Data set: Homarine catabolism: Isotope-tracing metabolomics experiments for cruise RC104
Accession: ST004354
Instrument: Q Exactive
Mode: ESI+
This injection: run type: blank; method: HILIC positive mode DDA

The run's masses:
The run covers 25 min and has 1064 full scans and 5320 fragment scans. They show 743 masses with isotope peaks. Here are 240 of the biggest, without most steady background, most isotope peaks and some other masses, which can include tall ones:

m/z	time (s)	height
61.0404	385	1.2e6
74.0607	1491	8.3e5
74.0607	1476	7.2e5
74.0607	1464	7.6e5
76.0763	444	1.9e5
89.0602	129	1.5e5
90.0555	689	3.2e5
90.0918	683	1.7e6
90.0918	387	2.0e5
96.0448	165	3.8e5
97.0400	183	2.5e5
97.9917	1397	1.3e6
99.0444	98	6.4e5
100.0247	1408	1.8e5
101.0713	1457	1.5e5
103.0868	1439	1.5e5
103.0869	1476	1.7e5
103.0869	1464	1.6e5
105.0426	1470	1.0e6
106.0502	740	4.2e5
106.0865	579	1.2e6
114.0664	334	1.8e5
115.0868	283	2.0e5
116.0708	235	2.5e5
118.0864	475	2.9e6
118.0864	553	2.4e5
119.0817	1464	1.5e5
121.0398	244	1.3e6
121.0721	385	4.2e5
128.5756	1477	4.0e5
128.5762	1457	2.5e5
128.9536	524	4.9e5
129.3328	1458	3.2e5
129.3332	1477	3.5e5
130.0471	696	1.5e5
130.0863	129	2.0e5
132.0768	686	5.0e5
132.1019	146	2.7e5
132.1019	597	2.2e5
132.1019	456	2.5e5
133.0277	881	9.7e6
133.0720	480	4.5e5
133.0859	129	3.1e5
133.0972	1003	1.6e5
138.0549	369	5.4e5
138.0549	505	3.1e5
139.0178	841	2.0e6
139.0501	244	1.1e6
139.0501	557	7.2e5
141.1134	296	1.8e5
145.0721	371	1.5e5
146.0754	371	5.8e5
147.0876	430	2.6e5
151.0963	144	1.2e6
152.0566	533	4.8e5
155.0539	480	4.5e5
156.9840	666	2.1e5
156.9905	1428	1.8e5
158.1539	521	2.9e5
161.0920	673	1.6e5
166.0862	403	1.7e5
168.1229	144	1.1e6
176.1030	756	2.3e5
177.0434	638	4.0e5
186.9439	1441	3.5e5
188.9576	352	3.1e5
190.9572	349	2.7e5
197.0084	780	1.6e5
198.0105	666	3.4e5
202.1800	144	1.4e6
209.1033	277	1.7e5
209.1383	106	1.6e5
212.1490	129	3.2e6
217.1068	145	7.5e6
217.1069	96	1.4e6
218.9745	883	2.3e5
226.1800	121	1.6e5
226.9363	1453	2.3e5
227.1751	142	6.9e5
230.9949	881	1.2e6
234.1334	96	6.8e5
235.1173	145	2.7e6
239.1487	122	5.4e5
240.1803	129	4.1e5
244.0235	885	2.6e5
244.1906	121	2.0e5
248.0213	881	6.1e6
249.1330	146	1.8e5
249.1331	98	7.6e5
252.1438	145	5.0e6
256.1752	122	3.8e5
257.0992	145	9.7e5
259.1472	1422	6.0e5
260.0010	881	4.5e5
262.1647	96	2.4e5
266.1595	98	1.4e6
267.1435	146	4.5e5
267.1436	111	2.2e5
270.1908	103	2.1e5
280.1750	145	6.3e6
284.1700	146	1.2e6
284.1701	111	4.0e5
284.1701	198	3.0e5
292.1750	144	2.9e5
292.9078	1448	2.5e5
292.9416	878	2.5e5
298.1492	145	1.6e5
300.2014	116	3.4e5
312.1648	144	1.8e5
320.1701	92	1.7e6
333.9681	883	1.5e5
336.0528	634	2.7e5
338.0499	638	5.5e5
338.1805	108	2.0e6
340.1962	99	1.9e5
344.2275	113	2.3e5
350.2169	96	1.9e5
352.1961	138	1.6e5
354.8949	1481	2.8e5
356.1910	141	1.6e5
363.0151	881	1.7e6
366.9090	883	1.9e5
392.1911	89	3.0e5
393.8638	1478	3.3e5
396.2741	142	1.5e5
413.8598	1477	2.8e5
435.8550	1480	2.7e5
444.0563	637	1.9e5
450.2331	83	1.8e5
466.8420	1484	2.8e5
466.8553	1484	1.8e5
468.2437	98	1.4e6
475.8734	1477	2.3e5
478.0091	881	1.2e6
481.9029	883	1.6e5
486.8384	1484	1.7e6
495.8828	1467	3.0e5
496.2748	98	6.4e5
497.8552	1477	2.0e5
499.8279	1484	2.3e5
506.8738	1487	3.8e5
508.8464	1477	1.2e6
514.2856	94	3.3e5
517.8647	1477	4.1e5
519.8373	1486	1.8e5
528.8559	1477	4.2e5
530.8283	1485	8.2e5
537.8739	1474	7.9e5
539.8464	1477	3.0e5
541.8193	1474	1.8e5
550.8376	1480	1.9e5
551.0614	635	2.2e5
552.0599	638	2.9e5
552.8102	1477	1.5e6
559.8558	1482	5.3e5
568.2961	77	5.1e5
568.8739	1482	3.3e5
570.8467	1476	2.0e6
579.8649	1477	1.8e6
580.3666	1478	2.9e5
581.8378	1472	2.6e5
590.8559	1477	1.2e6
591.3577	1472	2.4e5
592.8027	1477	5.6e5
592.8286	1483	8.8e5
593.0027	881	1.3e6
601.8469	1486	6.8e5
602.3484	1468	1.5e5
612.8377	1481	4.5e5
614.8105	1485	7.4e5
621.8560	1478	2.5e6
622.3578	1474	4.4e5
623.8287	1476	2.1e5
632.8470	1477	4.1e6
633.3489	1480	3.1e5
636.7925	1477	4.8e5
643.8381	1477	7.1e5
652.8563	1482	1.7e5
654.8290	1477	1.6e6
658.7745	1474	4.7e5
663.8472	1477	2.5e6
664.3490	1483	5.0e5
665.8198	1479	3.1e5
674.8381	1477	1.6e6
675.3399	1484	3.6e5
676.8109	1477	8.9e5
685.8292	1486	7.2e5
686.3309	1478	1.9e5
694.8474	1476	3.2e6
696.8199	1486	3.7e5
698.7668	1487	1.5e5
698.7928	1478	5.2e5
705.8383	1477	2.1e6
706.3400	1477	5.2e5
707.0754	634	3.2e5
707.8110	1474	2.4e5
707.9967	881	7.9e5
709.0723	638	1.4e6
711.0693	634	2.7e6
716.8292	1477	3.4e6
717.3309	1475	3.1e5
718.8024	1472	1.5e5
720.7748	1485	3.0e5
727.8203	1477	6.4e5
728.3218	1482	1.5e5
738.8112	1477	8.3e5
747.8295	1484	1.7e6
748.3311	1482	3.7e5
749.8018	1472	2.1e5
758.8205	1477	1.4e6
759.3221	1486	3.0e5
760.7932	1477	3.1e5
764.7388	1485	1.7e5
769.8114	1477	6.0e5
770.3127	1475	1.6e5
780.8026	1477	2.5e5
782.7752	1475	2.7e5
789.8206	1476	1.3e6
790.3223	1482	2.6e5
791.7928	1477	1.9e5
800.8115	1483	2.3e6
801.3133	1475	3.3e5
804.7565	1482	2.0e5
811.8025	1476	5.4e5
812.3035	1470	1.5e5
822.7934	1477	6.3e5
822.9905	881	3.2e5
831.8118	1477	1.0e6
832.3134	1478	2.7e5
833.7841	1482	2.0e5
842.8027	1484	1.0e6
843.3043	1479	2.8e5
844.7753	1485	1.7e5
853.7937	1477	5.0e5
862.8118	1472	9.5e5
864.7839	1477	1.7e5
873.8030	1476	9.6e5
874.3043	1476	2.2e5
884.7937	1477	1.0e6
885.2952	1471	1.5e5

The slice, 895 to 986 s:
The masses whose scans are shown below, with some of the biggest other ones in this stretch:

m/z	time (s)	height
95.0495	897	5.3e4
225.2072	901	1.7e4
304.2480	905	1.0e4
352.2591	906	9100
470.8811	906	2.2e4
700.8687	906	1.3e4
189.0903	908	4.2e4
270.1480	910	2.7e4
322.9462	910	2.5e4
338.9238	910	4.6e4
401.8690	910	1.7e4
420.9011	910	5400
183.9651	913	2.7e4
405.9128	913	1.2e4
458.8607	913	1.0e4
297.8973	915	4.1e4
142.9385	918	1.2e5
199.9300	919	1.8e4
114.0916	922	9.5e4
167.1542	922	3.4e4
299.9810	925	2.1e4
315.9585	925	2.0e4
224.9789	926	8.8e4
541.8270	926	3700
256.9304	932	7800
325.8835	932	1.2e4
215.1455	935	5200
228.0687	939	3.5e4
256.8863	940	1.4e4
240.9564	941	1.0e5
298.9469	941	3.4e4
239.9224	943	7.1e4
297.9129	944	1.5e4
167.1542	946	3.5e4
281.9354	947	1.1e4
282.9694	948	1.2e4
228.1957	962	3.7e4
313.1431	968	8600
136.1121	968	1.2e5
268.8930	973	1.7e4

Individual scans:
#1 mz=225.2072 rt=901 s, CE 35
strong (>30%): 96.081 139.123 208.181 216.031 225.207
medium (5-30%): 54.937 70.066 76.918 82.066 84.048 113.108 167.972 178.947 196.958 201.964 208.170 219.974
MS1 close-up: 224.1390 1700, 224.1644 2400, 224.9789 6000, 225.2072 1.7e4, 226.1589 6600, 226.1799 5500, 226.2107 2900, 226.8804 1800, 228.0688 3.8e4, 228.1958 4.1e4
Ion C12H25N4+, likely [M+H]+ of C12H24N4; structure open. A better scan would help confirm this. Estimated probability 0.86.
Possible structures for C12H24N4 [M+H]+ (probability):
CC1CC2NC(C)NC3NC(C)CC(N1)C23 (0.13)
5,12-dimethyl-1,4,8,11-tetrazacyclotetradeca-4,11-diene, CC1=NCCNCCC(C)=NCCNCC1 (0.09)
CC1CC2NC(C)CC3NC(C)CC(N1)N32 (0.03)
other (0.75)
Peaks:
70.066 C4H8N+ (loss of C8H17N3)
82.066 C5H8N+ (loss of C7H17N3)
96.081 C6H10N+ (loss of C6H15N3)
113.108 C6H13N2+ (loss of C6H12N2)
139.123 C8H15N2+ (loss of C4H10N2)
208.181 C12H22N3+ (loss of NH3)
225.207 C12H25N4+ precursor

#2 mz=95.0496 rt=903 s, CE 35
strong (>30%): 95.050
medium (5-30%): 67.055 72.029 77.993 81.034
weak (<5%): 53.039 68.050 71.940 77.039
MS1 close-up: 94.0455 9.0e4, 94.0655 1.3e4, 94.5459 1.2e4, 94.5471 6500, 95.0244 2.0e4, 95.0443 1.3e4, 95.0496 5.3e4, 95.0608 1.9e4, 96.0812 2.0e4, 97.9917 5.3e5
Ion formula probably C6H7O+. The spectrum may be mixed.

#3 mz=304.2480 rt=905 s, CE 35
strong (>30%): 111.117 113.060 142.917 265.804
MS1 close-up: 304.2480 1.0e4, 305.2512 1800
Ion formula C16H34NO4+; adduct and structure open. Estimated probability 0.98.
Possible structures for C16H30O4 [M+NH4]+ (probability):
2,2,4-Trimethyl-1,3-pentadienol diisobutyrate, CC(C)C(=O)OCC(C)(C)C(OC(=O)C(C)C)C(C)C (0.37)
other (0.63)
Peaks:
111.117 C8H15+ (loss of C8H19NO4)
113.060 C6H9O2+

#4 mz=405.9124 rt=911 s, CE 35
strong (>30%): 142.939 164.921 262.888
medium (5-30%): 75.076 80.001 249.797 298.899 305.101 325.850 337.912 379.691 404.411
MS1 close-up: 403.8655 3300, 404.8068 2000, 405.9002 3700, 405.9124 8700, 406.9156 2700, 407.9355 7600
Likely inorganic or metal-containing ion. Estimated probability 0.80.

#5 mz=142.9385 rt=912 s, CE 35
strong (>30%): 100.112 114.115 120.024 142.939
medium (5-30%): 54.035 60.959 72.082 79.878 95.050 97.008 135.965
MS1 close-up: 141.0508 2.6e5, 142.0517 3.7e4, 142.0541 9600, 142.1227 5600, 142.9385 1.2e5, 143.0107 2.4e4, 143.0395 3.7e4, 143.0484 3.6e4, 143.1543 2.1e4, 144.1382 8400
No confident match or formula. The spectrum may be mixed.

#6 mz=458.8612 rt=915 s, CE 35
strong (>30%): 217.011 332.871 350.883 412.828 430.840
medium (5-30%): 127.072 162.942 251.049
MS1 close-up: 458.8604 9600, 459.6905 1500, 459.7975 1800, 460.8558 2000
Likely inorganic or metal-containing ion. Estimated probability 0.65.

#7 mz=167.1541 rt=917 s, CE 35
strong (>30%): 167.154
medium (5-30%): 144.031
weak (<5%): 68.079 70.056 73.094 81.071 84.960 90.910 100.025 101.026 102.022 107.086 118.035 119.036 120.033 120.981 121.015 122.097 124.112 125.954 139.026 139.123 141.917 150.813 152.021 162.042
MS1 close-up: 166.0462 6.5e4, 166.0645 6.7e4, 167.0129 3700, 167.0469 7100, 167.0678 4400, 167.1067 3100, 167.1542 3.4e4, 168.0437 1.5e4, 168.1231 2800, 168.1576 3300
Ion formula C10H19N2+; adduct and structure open. This ion alone may not settle the call.

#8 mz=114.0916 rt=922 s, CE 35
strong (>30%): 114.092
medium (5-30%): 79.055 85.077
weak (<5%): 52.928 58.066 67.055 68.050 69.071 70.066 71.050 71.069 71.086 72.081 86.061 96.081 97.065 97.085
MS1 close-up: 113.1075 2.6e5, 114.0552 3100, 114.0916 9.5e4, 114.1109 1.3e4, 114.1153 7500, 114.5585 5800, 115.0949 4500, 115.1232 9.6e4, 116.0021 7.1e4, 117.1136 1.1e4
Ion C6H12NO+, likely [M+H]+ of C6H11NO; structure open. Estimated probability 0.75.
Possible structures for C6H13NO2 [M+H-H2O]+ (probability):
Aminocaproic acid, NCCCCCC(=O)O (0.08)
Leucine, CC(C)CC(N)C(=O)O (0.03)
other (0.89)
Peaks:
58.066 C3H8N+ (loss of C3H4O)
67.055 C5H7+ (loss of CH5NO)
68.050 C4H6N+ (loss of C2H6O)
69.071 C5H9+ (loss of CH3NO)
70.066 C4H8N+ (loss of C2H4O)
71.050 C4H7O+ (loss of C2H5N)
71.086 C5H11+ (loss of HNCO)
72.081 C4H10N+ (loss of C2H2O)
79.055 C6H7+ (loss of H2O + NH3)
86.061 C4H8NO+ (loss of C2H4)
96.081 C6H10N+ (loss of H2O)
97.065 C6H9O+ (loss of NH3)
114.092 C6H12NO+ precursor

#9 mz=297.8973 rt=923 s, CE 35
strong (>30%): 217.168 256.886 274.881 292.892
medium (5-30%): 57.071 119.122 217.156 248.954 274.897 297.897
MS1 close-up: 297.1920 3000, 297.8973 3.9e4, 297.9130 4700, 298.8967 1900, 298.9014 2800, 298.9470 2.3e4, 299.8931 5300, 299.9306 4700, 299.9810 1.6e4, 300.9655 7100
Likely inorganic or metal-containing ion. Estimated probability 0.80.

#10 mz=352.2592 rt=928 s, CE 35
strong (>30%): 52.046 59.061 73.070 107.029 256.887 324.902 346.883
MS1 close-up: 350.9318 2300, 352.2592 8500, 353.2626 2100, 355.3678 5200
Ion formula probably C19H34N3O3+. Some main peaks are unassigned, so the spectrum may be mixed.

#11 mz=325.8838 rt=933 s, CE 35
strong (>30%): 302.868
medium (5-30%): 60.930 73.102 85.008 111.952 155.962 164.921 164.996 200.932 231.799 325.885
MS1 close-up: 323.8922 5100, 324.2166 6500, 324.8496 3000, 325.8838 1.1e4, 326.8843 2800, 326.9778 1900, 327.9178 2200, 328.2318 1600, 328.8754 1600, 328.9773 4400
Likely inorganic or metal-containing ion. Estimated probability 0.65.

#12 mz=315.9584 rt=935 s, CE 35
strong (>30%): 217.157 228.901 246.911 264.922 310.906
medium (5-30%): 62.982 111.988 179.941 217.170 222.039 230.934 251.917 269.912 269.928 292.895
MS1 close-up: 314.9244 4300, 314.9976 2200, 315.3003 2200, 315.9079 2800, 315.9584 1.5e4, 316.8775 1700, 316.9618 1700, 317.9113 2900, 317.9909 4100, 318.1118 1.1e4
Likely inorganic or metal-containing ion. Estimated probability 0.80.

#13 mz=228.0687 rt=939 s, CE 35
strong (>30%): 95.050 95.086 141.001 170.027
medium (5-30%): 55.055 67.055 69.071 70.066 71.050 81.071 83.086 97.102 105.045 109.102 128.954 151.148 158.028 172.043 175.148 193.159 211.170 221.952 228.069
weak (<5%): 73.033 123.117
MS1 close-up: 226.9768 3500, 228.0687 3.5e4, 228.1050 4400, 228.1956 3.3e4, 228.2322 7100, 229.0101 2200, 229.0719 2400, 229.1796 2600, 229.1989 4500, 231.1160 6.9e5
Ion C10H14NO3S+, likely [M+H]+ of C10H13NO3S; structure open. Estimated probability 0.89. The spectrum may be mixed.
Possible structures for C10H13NO3S [M+H]+ (probability):
N-(3-oxobutyl)benzenesulfonamide, CC(=O)CCNS(=O)(=O)c1ccccc1 (0.16)
other (0.84)
Peaks:
55.055 C4H7+ (loss of C6H7NO3S)
67.055 C5H7+ (loss of C5H7NO3S)
69.071 C5H9+ (loss of C5H5NO3S)
70.066 C4H8N+ (loss of C6H6O3S)
71.050 C4H7O+ (loss of C6H7NO2S)
81.071 C6H9+ (loss of C4H5NO3S)
83.086 C6H11+ (loss of C4H3NO3S)
95.050 C6H7O+ (loss of C4H7NO2S)
95.086 C7H11+ (loss of C3H3NO3S)
97.102 C7H13+ (loss of C3HNO3S)
109.102 C8H13+ (loss of C2HNO3S)
141.001 C6H5O2S+ (loss of C4H9NO)
158.028 C6H8NO2S+ (loss of C4H6O)
170.027 C7H8NO2S+ (loss of C3H6O)
172.043 C7H10NO2S+ (loss of C3H4O)
228.069 C10H14NO3S+ precursor

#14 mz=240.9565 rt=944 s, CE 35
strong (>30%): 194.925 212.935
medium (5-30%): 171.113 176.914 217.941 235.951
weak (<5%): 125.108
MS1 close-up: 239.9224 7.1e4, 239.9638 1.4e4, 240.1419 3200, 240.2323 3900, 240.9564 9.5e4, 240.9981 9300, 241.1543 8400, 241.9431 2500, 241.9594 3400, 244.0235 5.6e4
Likely inorganic or metal-containing ion. Estimated probability 0.80.

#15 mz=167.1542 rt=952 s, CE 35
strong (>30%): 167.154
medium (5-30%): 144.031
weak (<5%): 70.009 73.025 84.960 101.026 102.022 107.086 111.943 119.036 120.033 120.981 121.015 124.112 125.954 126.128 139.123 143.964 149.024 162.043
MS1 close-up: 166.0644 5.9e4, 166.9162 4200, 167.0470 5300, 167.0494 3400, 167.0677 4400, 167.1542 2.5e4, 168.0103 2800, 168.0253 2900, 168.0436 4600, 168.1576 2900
Ion formula C10H19N2+; adduct and structure open. This ion alone may not settle the call.

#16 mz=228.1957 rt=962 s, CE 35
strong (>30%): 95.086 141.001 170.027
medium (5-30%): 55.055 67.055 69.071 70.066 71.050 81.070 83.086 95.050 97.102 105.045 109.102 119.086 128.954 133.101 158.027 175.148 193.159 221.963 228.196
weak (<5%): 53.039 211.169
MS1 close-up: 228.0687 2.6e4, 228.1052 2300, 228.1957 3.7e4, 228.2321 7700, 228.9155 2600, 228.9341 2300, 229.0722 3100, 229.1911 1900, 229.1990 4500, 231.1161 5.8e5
Ion formula C13H26NO2+; adduct and structure open. Estimated probability 1.00.
Peaks:
53.039 C4H5+ (loss of C9H21NO2)
55.055 C4H7+ (loss of C9H19NO2)
67.055 C5H7+ (loss of C8H19NO2)
69.071 C5H9+ (loss of C8H17NO2)
70.066 C4H8N+ (loss of C9H18O2)
71.050 C4H7O+ (loss of C9H19NO)
81.070 C6H9+ (loss of C7H17NO2)
83.086 C6H11+ (loss of C7H15NO2)
95.050 C6H7O+
95.086 C7H11+ (loss of C6H15NO2)
97.102 C7H13+ (loss of C6H13NO2)
109.102 C8H13+ (loss of C5H13NO2)
119.086 C9H11+
133.101 C10H13+
175.148 C13H19+ (loss of 2 H2O + NH3)
193.159 C13H21O+ (loss of H2O + NH3)
211.169 C13H23O2+ (loss of NH3)
228.196 C13H26NO2+ precursor

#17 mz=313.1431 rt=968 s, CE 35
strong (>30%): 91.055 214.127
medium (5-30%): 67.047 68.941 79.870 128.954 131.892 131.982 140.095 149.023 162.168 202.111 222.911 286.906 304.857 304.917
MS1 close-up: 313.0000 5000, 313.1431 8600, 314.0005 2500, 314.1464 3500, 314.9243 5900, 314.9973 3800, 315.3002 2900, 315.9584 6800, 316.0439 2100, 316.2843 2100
Ion formula probably C19H21O4+.

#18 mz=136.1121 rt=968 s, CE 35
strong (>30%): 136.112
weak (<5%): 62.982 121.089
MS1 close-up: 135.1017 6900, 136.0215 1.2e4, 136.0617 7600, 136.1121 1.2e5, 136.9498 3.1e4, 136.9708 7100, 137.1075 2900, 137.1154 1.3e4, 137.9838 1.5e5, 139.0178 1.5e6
Ion formula C9H14N+; adduct and structure open. A better scan would help confirm this. Estimated probability 0.98.
Peaks:
121.089 C8H11N+•
136.112 C9H14N+ precursor

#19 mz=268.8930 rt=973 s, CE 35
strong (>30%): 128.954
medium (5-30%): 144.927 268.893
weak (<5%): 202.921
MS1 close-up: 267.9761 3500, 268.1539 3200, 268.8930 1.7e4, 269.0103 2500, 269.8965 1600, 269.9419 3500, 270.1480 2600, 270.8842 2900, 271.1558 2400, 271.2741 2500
Likely inorganic or metal-containing ion. Estimated probability 0.80.

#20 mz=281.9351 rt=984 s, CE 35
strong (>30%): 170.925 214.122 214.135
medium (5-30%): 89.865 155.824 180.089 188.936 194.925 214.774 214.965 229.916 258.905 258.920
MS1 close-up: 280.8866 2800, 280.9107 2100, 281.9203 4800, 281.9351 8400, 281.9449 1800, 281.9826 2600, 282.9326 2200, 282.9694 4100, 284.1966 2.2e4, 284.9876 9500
Likely inorganic or metal-containing ion. Estimated probability 0.65. The spectrum may be mixed.

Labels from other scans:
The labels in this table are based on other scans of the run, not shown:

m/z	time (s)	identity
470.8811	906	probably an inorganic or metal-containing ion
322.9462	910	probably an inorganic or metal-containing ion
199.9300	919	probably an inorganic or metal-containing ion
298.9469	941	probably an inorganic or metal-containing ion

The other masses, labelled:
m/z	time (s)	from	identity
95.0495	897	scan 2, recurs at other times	tentatively C6H7O+ (the spectrum may be mixed) (perhaps background, or a peak's tail)
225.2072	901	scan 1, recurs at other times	probably C12H24N4 [M+H]+ (perhaps background, or a peak's tail)
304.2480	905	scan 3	C16H34NO4+
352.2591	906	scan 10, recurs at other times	tentatively C19H34N3O3+ (the spectrum may be mixed) (perhaps background, or a peak's tail)
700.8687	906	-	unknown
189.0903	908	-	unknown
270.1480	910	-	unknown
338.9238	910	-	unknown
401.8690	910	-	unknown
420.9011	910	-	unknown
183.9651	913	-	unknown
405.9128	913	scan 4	probably an inorganic or metal-containing ion
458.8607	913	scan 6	probably an inorganic or metal-containing ion
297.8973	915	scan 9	probably an inorganic or metal-containing ion
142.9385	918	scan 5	unknown
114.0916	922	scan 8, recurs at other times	probably C6H11NO [M+H]+ (perhaps background, or a peak's tail)
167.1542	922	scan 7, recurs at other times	probably C10H19N2+ (perhaps background, or a peak's tail)
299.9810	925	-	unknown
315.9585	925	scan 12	probably an inorganic or metal-containing ion
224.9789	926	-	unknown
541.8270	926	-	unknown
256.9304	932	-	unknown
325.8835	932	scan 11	probably an inorganic or metal-containing ion
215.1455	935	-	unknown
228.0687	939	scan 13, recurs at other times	probably C10H13NO3S [M+H]+ (the spectrum may be mixed) (perhaps background, or a peak's tail)
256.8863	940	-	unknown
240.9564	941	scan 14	probably an inorganic or metal-containing ion
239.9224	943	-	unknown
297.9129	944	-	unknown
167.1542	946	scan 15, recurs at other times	probably C10H19N2+ (perhaps background, or a peak's tail)
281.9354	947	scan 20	probably an inorganic or metal-containing ion
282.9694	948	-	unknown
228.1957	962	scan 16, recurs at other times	C13H26NO2+ (perhaps background, or a peak's tail)
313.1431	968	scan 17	tentatively C19H21O4+
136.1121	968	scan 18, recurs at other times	probably C9H14N+ (perhaps background, or a peak's tail)
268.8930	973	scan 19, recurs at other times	probably an inorganic or metal-containing ion (perhaps background, or a peak's tail)